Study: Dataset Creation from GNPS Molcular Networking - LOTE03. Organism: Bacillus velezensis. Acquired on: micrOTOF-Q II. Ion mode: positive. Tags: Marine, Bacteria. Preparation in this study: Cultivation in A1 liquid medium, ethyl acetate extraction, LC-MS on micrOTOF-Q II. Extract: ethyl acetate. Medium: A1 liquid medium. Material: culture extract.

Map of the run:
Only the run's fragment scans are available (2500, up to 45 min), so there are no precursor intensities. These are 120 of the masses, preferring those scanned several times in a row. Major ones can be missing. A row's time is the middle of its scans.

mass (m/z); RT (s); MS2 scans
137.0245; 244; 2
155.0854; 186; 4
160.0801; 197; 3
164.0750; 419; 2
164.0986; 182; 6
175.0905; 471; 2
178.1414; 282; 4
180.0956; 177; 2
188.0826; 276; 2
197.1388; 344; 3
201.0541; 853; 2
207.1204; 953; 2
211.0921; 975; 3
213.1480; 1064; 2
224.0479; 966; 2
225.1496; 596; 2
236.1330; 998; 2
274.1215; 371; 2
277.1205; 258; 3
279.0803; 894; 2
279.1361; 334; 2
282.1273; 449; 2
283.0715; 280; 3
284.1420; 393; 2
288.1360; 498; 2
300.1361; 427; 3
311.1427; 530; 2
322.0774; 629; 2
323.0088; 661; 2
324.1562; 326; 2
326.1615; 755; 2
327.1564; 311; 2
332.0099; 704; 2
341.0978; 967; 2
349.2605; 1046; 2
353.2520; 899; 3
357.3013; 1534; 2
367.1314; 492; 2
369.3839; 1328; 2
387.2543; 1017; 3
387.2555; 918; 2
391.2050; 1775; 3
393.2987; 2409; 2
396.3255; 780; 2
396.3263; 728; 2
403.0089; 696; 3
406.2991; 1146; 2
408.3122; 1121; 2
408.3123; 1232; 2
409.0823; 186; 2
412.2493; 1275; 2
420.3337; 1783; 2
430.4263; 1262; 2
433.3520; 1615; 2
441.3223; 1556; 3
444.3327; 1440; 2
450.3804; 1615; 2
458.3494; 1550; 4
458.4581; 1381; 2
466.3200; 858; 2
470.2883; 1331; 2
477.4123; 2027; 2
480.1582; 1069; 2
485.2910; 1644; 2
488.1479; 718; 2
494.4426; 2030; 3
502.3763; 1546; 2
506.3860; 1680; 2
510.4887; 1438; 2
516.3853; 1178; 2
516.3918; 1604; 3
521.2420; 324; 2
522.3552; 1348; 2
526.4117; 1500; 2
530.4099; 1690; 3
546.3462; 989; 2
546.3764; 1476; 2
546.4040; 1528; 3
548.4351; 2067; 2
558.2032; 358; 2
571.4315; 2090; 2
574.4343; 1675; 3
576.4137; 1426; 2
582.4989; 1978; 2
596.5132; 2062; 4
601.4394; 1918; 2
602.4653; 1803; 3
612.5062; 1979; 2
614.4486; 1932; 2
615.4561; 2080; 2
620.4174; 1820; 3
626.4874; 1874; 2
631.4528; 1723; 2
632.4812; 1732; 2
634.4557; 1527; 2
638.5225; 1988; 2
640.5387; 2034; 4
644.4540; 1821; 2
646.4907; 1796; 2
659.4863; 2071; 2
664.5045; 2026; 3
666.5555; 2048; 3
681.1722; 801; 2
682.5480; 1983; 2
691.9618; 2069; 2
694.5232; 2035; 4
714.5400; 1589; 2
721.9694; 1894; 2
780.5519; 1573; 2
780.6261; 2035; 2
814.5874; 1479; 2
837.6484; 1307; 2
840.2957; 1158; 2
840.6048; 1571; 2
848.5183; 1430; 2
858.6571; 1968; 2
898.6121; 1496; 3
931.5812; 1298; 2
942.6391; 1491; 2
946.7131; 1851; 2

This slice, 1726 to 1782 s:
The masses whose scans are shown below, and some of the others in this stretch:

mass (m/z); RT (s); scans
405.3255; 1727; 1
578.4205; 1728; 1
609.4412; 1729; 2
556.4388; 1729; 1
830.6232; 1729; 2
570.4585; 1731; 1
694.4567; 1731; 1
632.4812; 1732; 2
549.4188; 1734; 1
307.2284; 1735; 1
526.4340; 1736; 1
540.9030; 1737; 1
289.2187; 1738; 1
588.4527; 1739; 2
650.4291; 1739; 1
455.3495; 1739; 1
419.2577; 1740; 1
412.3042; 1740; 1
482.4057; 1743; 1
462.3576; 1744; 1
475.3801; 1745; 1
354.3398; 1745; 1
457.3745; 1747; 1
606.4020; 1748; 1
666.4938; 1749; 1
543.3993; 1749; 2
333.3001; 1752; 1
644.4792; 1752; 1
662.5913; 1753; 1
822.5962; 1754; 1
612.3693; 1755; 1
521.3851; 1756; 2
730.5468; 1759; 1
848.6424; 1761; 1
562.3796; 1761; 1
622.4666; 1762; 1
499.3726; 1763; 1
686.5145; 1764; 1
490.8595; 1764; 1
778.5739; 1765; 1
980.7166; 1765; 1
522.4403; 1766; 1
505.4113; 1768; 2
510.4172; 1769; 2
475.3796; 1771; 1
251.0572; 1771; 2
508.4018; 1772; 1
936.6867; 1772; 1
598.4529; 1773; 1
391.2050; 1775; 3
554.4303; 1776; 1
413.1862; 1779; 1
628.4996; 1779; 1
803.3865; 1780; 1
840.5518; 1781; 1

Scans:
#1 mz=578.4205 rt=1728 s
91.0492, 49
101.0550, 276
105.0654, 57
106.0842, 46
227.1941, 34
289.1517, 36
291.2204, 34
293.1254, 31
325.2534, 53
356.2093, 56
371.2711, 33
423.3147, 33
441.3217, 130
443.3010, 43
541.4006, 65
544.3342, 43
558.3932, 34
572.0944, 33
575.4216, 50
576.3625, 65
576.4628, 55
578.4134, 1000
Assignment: Fragments with one fitting formula: 105.0654 C3H9N2O2+.

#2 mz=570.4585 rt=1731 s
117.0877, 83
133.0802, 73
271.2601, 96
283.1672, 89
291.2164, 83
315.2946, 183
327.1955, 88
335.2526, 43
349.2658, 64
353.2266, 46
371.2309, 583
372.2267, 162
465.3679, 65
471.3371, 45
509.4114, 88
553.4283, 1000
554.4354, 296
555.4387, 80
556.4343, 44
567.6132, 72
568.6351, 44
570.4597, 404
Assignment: Ion C29H64NO9+, likely [M+NH4]+ of C29H60O9; structure open. Class: Organooxygen compounds.
Peak assignments:
- 291.2164 = C15H31O5+
- 371.2309 = C16H35O9+
- 553.4283 = C29H61O9+
- 570.4597 = C29H64NO9+ precursor
Candidates for C29H60O9 [M+NH4]+, with the chance of each:
- CCCCCCCCCCCCCOCCOCCOCCOCCOCCOCCOCCOCCO, p=0.24
- none of these, p=0.76

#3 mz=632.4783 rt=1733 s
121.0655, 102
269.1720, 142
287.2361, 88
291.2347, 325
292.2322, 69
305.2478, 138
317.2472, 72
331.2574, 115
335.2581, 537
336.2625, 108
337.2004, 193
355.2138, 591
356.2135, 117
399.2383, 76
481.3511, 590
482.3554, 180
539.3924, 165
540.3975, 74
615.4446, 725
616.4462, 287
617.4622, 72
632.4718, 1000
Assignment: Best ion formula, uncertain: C34H66NO9+.

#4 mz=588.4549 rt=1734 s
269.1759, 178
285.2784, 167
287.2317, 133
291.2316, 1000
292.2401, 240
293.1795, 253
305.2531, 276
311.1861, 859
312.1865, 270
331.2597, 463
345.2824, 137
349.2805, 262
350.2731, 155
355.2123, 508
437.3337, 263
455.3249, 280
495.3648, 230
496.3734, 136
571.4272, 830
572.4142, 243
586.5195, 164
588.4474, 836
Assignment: Best ion formula, uncertain: C32H62NO8+. This scan alone may not settle the call.
Peak assignments:
- 269.1759 = C15H25O4+
- 285.2784 = C18H37O2+
- 291.2316 = C19H31O2+
- 292.2401 = C19H32O2+•
- 293.1795 = C20H23NO+•
- 311.1861 = C17H27O5+
- 455.3249 = C25H45NO6+•
- 495.3648 = C29H51O6+
- 496.3734 = C29H52O6+•
- 572.4142 = C31H58NO8+
- 588.4474 = C32H62NO8+ precursor

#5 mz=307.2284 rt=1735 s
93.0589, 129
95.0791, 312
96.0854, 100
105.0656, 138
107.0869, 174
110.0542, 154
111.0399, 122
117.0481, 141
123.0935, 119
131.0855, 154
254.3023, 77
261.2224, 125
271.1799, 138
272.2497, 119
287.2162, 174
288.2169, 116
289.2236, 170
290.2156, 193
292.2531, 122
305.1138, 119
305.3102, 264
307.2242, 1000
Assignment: Mass differences fit CH2O2 to 261.2224. Fragments with one fitting formula: 131.0855 C10H11+, 107.0869 C8H11+, 105.0656 C3H9N2O2+.

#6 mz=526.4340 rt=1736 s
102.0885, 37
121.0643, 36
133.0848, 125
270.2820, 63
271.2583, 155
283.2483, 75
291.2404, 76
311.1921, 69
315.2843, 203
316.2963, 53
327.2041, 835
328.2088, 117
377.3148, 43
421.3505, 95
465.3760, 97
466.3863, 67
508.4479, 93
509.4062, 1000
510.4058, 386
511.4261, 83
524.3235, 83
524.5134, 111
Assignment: Ion C27H60NO8+, likely [M+NH4]+ of C27H56O8; structure open. Class: Organooxygen compounds.
Peak assignments:
- 327.2041 = C14H31O8+
- 421.3505 = C23H49O6+
- 465.3760 = C25H53O7+
- 509.4062 = C27H57O8+
Candidates for C27H56O8 [M+NH4]+, with the chance of each:
- CCCCCCCCCCCCCOCCOCCOCCOCCOCCOCCOCCO, p=0.23
- CC(C)CCCCCCCCCCOCCOCCOCCOCCOCCOCCOCCO, p=0.08
- none of these, p=0.69

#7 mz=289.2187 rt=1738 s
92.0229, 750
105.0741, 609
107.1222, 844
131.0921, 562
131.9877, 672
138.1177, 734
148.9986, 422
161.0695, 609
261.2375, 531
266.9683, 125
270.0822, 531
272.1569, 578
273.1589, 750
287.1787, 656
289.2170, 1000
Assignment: Best ion formula, uncertain: C19H29O2+. Another ion of the same compound would help confirm this. Some main peaks are unassigned, so the spectrum may be mixed.

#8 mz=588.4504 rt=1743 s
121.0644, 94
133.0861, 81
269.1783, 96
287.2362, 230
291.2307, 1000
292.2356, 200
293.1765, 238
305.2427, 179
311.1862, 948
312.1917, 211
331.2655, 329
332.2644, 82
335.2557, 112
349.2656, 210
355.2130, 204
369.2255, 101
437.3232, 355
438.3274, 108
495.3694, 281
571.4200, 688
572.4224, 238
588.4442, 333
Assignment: Ion C32H62NO8+, likely [M+NH4]+ of C32H58O8; structure open.
Peak assignments:
- 121.0644 = C8H9O+
- 287.2362 = C20H31O+
- 291.2307 = C19H31O2+
- 293.1765 = C17H25O4+
- 311.1862 = C17H27O5+
- 495.3694 = C29H51O6+
- 571.4200 = C32H59O8+
- 588.4442 = C32H62NO8+ precursor

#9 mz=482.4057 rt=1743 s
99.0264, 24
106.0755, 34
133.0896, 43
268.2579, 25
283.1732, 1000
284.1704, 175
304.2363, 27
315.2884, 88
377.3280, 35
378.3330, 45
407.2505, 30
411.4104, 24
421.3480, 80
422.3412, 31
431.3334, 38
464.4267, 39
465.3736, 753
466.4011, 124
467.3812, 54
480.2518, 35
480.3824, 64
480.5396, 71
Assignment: Formula candidates: C29H56NO2S+, score 0.61. If right, neutral C29H55NO2S, [M+H]+. Assuming C29H56NO2S+: assigned ions: 465.3736 C29H53O2S+, 421.3480 C27H49OS+, 284.1704 C15H26NO2S+, 283.1732 C16H27O2S+.

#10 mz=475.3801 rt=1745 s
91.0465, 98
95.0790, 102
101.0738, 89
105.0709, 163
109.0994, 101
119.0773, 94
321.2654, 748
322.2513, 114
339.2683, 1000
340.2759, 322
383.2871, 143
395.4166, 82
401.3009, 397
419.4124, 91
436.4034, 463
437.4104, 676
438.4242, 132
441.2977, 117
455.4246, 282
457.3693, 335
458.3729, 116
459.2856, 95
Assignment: Best ion formula, uncertain: C30H51O4+. Some main peaks are unassigned, so the spectrum may be mixed.

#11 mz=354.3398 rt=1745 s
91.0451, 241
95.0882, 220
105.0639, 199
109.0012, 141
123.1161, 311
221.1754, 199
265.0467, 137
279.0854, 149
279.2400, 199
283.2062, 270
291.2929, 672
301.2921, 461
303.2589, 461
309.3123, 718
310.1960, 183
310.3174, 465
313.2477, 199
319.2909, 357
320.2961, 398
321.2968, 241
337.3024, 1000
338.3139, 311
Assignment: Best ion formula, uncertain: C22H44NO2+. Some main peaks are unassigned, so the spectrum may be mixed.

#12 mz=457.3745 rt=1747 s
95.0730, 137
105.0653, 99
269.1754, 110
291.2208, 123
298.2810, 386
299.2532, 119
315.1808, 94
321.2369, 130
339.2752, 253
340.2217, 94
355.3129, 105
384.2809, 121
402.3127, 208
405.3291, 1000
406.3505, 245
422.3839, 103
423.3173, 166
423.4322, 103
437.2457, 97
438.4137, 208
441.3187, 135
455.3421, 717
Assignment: Fragments with one fitting formula: 105.0653 C3H9N2O2+.

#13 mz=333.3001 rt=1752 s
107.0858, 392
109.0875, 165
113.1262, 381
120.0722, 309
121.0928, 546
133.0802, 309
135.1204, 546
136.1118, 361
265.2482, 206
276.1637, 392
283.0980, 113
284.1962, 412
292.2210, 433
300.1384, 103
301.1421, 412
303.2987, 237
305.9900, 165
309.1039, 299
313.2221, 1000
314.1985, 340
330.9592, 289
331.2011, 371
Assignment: Fragments with one fitting formula: 136.1118 C9H14N+, 107.0858 C8H11+.

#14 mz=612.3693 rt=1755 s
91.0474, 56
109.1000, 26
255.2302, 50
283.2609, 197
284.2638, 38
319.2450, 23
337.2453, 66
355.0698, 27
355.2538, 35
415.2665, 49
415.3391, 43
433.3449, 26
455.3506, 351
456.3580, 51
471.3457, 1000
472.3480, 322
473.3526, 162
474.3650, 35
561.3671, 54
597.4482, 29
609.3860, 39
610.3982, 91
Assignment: Lipid: PE 27:5 (C32H54NO8P, [M+H]+). Only the total of carbons and double bonds is known.
Peak assignments:
- 255.2302 = C16H31O2+
- 415.3391 = C31H43+
- 456.3580 = C26H51NO3P+

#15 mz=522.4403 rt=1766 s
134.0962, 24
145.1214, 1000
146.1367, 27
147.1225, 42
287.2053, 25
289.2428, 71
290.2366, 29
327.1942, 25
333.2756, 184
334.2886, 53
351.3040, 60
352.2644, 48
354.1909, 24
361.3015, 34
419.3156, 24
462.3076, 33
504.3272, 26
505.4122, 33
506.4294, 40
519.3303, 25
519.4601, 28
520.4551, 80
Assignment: Tentatively 1,6,11,16,21,26,31-heptaoxacyclopentatriacontane, C1CCOCCCCOCCCCOCCCCOCCCCOCCCCOCCCCOC1 (C28H56O7, [M+NH4]+). This scan alone may not settle the call.
Peak assignments:
- 145.1214 = C8H17O2+
Candidates for C28H56O7 [M+NH4]+, with the chance of each:
- 1,6,11,16,21,26,31-heptaoxacyclopentatriacontane, C1CCOCCCCOCCCCOCCCCOCCCCOCCCCOCCCCOC1, p=0.54
- none of these, p=0.46

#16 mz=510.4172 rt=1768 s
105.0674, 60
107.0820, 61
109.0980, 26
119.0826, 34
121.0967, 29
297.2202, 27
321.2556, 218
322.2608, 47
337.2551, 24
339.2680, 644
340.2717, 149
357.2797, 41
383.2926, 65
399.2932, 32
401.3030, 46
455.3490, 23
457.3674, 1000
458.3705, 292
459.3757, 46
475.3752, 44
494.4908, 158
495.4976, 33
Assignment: Ion C30H56NO5+, likely [M+NH4]+ of C30H52O5; structure open. Some main peaks are unassigned, so the spectrum may be mixed.

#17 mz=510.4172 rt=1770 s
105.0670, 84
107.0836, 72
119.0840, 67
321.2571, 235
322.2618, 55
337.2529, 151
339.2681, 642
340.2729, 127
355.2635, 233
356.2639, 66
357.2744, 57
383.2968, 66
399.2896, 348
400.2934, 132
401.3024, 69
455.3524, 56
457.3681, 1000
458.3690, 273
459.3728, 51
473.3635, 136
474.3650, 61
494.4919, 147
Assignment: Ion C30H56NO5+, likely [M+NH4]+ of C30H52O5; structure open. Some main peaks are unassigned, so the spectrum may be mixed.

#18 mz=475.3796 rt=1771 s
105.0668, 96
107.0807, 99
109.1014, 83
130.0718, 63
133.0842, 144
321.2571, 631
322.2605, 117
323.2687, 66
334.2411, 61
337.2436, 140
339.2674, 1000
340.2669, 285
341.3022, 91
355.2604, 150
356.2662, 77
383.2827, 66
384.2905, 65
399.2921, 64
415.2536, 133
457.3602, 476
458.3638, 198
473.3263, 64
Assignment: Appears at about the same time as scan 16, and the two masses fit one molecule, C30H52O5, as [M+NH4]+ there and [M+H-H2O]+ here. From this scan alone: Fragments with one fitting formula: 109.1014 C8H13+, 107.0807 C3H11N2O2+.

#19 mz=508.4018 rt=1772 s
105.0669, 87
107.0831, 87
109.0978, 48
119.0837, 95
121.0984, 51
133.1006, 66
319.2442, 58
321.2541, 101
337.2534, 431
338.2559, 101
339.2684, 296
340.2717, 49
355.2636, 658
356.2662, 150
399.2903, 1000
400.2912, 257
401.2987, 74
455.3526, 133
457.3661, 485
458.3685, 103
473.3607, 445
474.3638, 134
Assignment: Ion C30H54NO5+, likely [M+NH4]+ of C30H50O5; structure open. Some main peaks are unassigned, so the spectrum may be mixed.

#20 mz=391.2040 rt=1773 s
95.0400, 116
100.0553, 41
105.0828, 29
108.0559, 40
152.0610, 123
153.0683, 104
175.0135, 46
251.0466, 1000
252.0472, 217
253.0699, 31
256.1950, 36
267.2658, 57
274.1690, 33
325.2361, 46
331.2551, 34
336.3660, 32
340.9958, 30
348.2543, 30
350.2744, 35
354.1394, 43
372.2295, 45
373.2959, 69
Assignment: [M+H]+ of C22H31O4P; probably Isodecyl diphenyl phosphate, CC(C)CCCCCCCOP(=O)(Oc1ccccc1)Oc1ccccc1 or a near isomer. Class: Organic phosphoric acids and derivatives.
Peak assignments:
- 153.0683 = C5H14O3P+
- 251.0466 = C12H12O4P+
Candidates for C22H31O4P [M+H]+, with the chance of each:
- Isodecyl diphenyl phosphate, CC(C)CCCCCCCOP(=O)(Oc1ccccc1)Oc1ccccc1, p=0.43
- decyl diphenyl phosphate, CCCCCCCCCCOP(=O)(Oc1ccccc1)Oc1ccccc1, p=0.05
- 3,7-dimethyloctyl diphenyl phosphate, CC(C)CCCC(C)CCOP(=O)(Oc1ccccc1)Oc1ccccc1, p=0.04
- none of these, p=0.48

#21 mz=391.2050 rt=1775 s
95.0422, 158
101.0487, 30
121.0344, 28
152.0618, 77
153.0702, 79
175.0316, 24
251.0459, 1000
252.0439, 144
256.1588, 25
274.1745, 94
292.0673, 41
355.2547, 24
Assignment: [M+H]+ of C22H31O4P; a weak lead is Isodecyl diphenyl phosphate, CC(C)CCCCCCCOP(=O)(Oc1ccccc1)Oc1ccccc1 or something close to it. Class: Organic phosphoric acids and derivatives. This scan alone may not settle the call.
Peak assignments:
- 153.0702 = C12H9+
- 251.0459 = C12H12O4P+
Candidates for C22H31O4P [M+H]+, with the chance of each:
- Isodecyl diphenyl phosphate, CC(C)CCCCCCCOP(=O)(Oc1ccccc1)Oc1ccccc1, p=0.31
- decyl diphenyl phosphate, CCCCCCCCCCOP(=O)(Oc1ccccc1)Oc1ccccc1, p=0.04
- 3,7-dimethyloctyl diphenyl phosphate, CC(C)CCCC(C)CCOP(=O)(Oc1ccccc1)Oc1ccccc1, p=0.03
- none of these, p=0.62

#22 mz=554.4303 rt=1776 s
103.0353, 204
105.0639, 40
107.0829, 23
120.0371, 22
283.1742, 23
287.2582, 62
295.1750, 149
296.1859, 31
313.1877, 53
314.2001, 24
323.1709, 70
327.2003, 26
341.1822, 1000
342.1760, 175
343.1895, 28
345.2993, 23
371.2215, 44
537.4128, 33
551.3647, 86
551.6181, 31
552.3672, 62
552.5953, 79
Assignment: Formula candidates: C28H60NO9+, score 0.24.

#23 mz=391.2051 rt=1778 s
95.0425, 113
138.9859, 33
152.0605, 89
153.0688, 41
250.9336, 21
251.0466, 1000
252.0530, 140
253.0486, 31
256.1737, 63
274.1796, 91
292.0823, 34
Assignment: Ion C22H32O4P+, likely [M+H]+ of C22H31O4P; structure open. Class: Organic phosphoric acids and derivatives.
Peak assignments:
- 153.0688 = C5H14O3P+
- 251.0466 = C12H12O4P+
- 252.0530 = C12H13O4P+•

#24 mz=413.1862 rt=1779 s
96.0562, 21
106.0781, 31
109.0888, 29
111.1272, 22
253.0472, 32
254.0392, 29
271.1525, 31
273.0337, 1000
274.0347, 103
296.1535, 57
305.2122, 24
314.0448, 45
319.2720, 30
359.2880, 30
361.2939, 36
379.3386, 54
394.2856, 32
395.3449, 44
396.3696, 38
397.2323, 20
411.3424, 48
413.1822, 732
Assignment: Elutes with scan 20, and the two masses fit one molecule, C22H31O4P, as [M+H]+ there and [M+Na]+ here. So this ion is probably C22H31NaO4P+.

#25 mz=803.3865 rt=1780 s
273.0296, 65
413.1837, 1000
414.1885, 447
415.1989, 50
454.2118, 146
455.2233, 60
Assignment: Appears at about the same time as scan 20, and the two masses fit one molecule, C22H31O4P, as [M+H]+ there and [2M+Na]+ here. The ion is then C44H62NaO8P2+.

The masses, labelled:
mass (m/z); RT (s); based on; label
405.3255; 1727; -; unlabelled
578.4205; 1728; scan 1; unlabelled
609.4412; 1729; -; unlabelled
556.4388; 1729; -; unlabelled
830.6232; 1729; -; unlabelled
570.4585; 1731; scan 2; probably C29H60O9 [M+NH4]+, in a PEG-type series, so probably a contaminant
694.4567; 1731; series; likely a PEG-type polymer or detergent, in a series with steps of C2H4O
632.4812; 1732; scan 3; tentatively C34H66NO9+
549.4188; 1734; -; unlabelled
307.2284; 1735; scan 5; unlabelled
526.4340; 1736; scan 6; probably C27H56O8 [M+NH4]+, in a PEG-type series, so probably a contaminant
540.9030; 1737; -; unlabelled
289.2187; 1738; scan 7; tentatively C19H29O2+ (the spectrum may be mixed)
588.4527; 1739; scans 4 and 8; probably C32H58O8 [M+NH4]+
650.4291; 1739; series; likely a PEG-type polymer or detergent, in a series with steps of C2H4O
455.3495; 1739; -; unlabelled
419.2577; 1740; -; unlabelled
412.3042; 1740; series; likely a PEG-type polymer or detergent, in a series with steps of C2H4O
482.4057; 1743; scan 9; unlabelled
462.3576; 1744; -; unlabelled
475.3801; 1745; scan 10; tentatively C30H51O4+ (the spectrum may be mixed)
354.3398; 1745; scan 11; tentatively C22H44NO2+ (the spectrum may be mixed)
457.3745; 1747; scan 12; unlabelled
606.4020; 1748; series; likely a PEG-type polymer or detergent, in a series with steps of C2H4O
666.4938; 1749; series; likely a PEG-type polymer or detergent, in a series with steps of C2H4O
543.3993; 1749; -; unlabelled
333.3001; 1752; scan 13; unlabelled
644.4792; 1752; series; likely a PEG-type polymer or detergent, in a series with steps of C2H4O
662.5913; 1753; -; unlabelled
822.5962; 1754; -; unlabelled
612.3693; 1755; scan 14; PE 27:5, C32H54NO8P [M+H]+
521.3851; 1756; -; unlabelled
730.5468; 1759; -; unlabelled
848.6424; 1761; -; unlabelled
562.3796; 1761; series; likely a PEG-type polymer or detergent, in a series with steps of C2H4O
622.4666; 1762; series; likely a PEG-type polymer or detergent, in a series with steps of C2H4O
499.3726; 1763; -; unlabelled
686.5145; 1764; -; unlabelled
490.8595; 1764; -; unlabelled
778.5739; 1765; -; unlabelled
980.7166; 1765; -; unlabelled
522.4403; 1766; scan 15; tentatively 1,6,11,16,21,26,31-heptaoxacyclopentatriacontane, C28H56O7 [M+NH4]+, usually a lab contaminant
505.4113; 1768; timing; probably [M+H]+ of the molecule that gives 522.4403 (C28H56O7), usually a lab contaminant
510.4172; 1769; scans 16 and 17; probably C30H52O5 [M+NH4]+ (the spectrum may be mixed)
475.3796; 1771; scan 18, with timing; probably [M+H-H2O]+ of the molecule that gives 510.4172 (C30H52O5)
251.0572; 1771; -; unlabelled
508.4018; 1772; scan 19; probably C30H50O5 [M+NH4]+ (the spectrum may be mixed)
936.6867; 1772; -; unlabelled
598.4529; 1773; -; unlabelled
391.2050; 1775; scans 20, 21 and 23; likely Isodecyl diphenyl phosphate or an isomer, C22H31O4P [M+H]+, usually a lab contaminant
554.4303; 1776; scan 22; unlabelled
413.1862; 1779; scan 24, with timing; probably [M+Na]+ of the molecule that gives 391.2050 (likely Isodecyl diphenyl phosphate or an isomer), usually a lab contaminant
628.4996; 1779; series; likely a PEG-type polymer or detergent, in a series with steps of C2H4O
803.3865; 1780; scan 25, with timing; probably [2M+Na]+ of the molecule that gives 391.2050 (likely Isodecyl diphenyl phosphate or an isomer), usually a lab contaminant
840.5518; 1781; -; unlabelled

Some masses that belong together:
- At 1766 s, 2 masses probably come from one molecule, tentatively 1,6,11,16,21,26,31-heptaoxacyclopentatriacontane (C28H56O7), usually a lab contaminant: 522.4403 [M+NH4]+ and 505.4113 [M+H]+.
- At 1769 s, 2 masses probably come from one molecule, C30H52O5: 510.4172 [M+NH4]+ and 475.3796 [M+H-H2O]+.
- At 1775 s, 3 masses probably come from one molecule, likely Isodecyl diphenyl phosphate or an isomer (C22H31O4P), usually a lab contaminant: 391.2050 [M+H]+, 413.1862 [M+Na]+ and 803.3865 [2M+Na]+.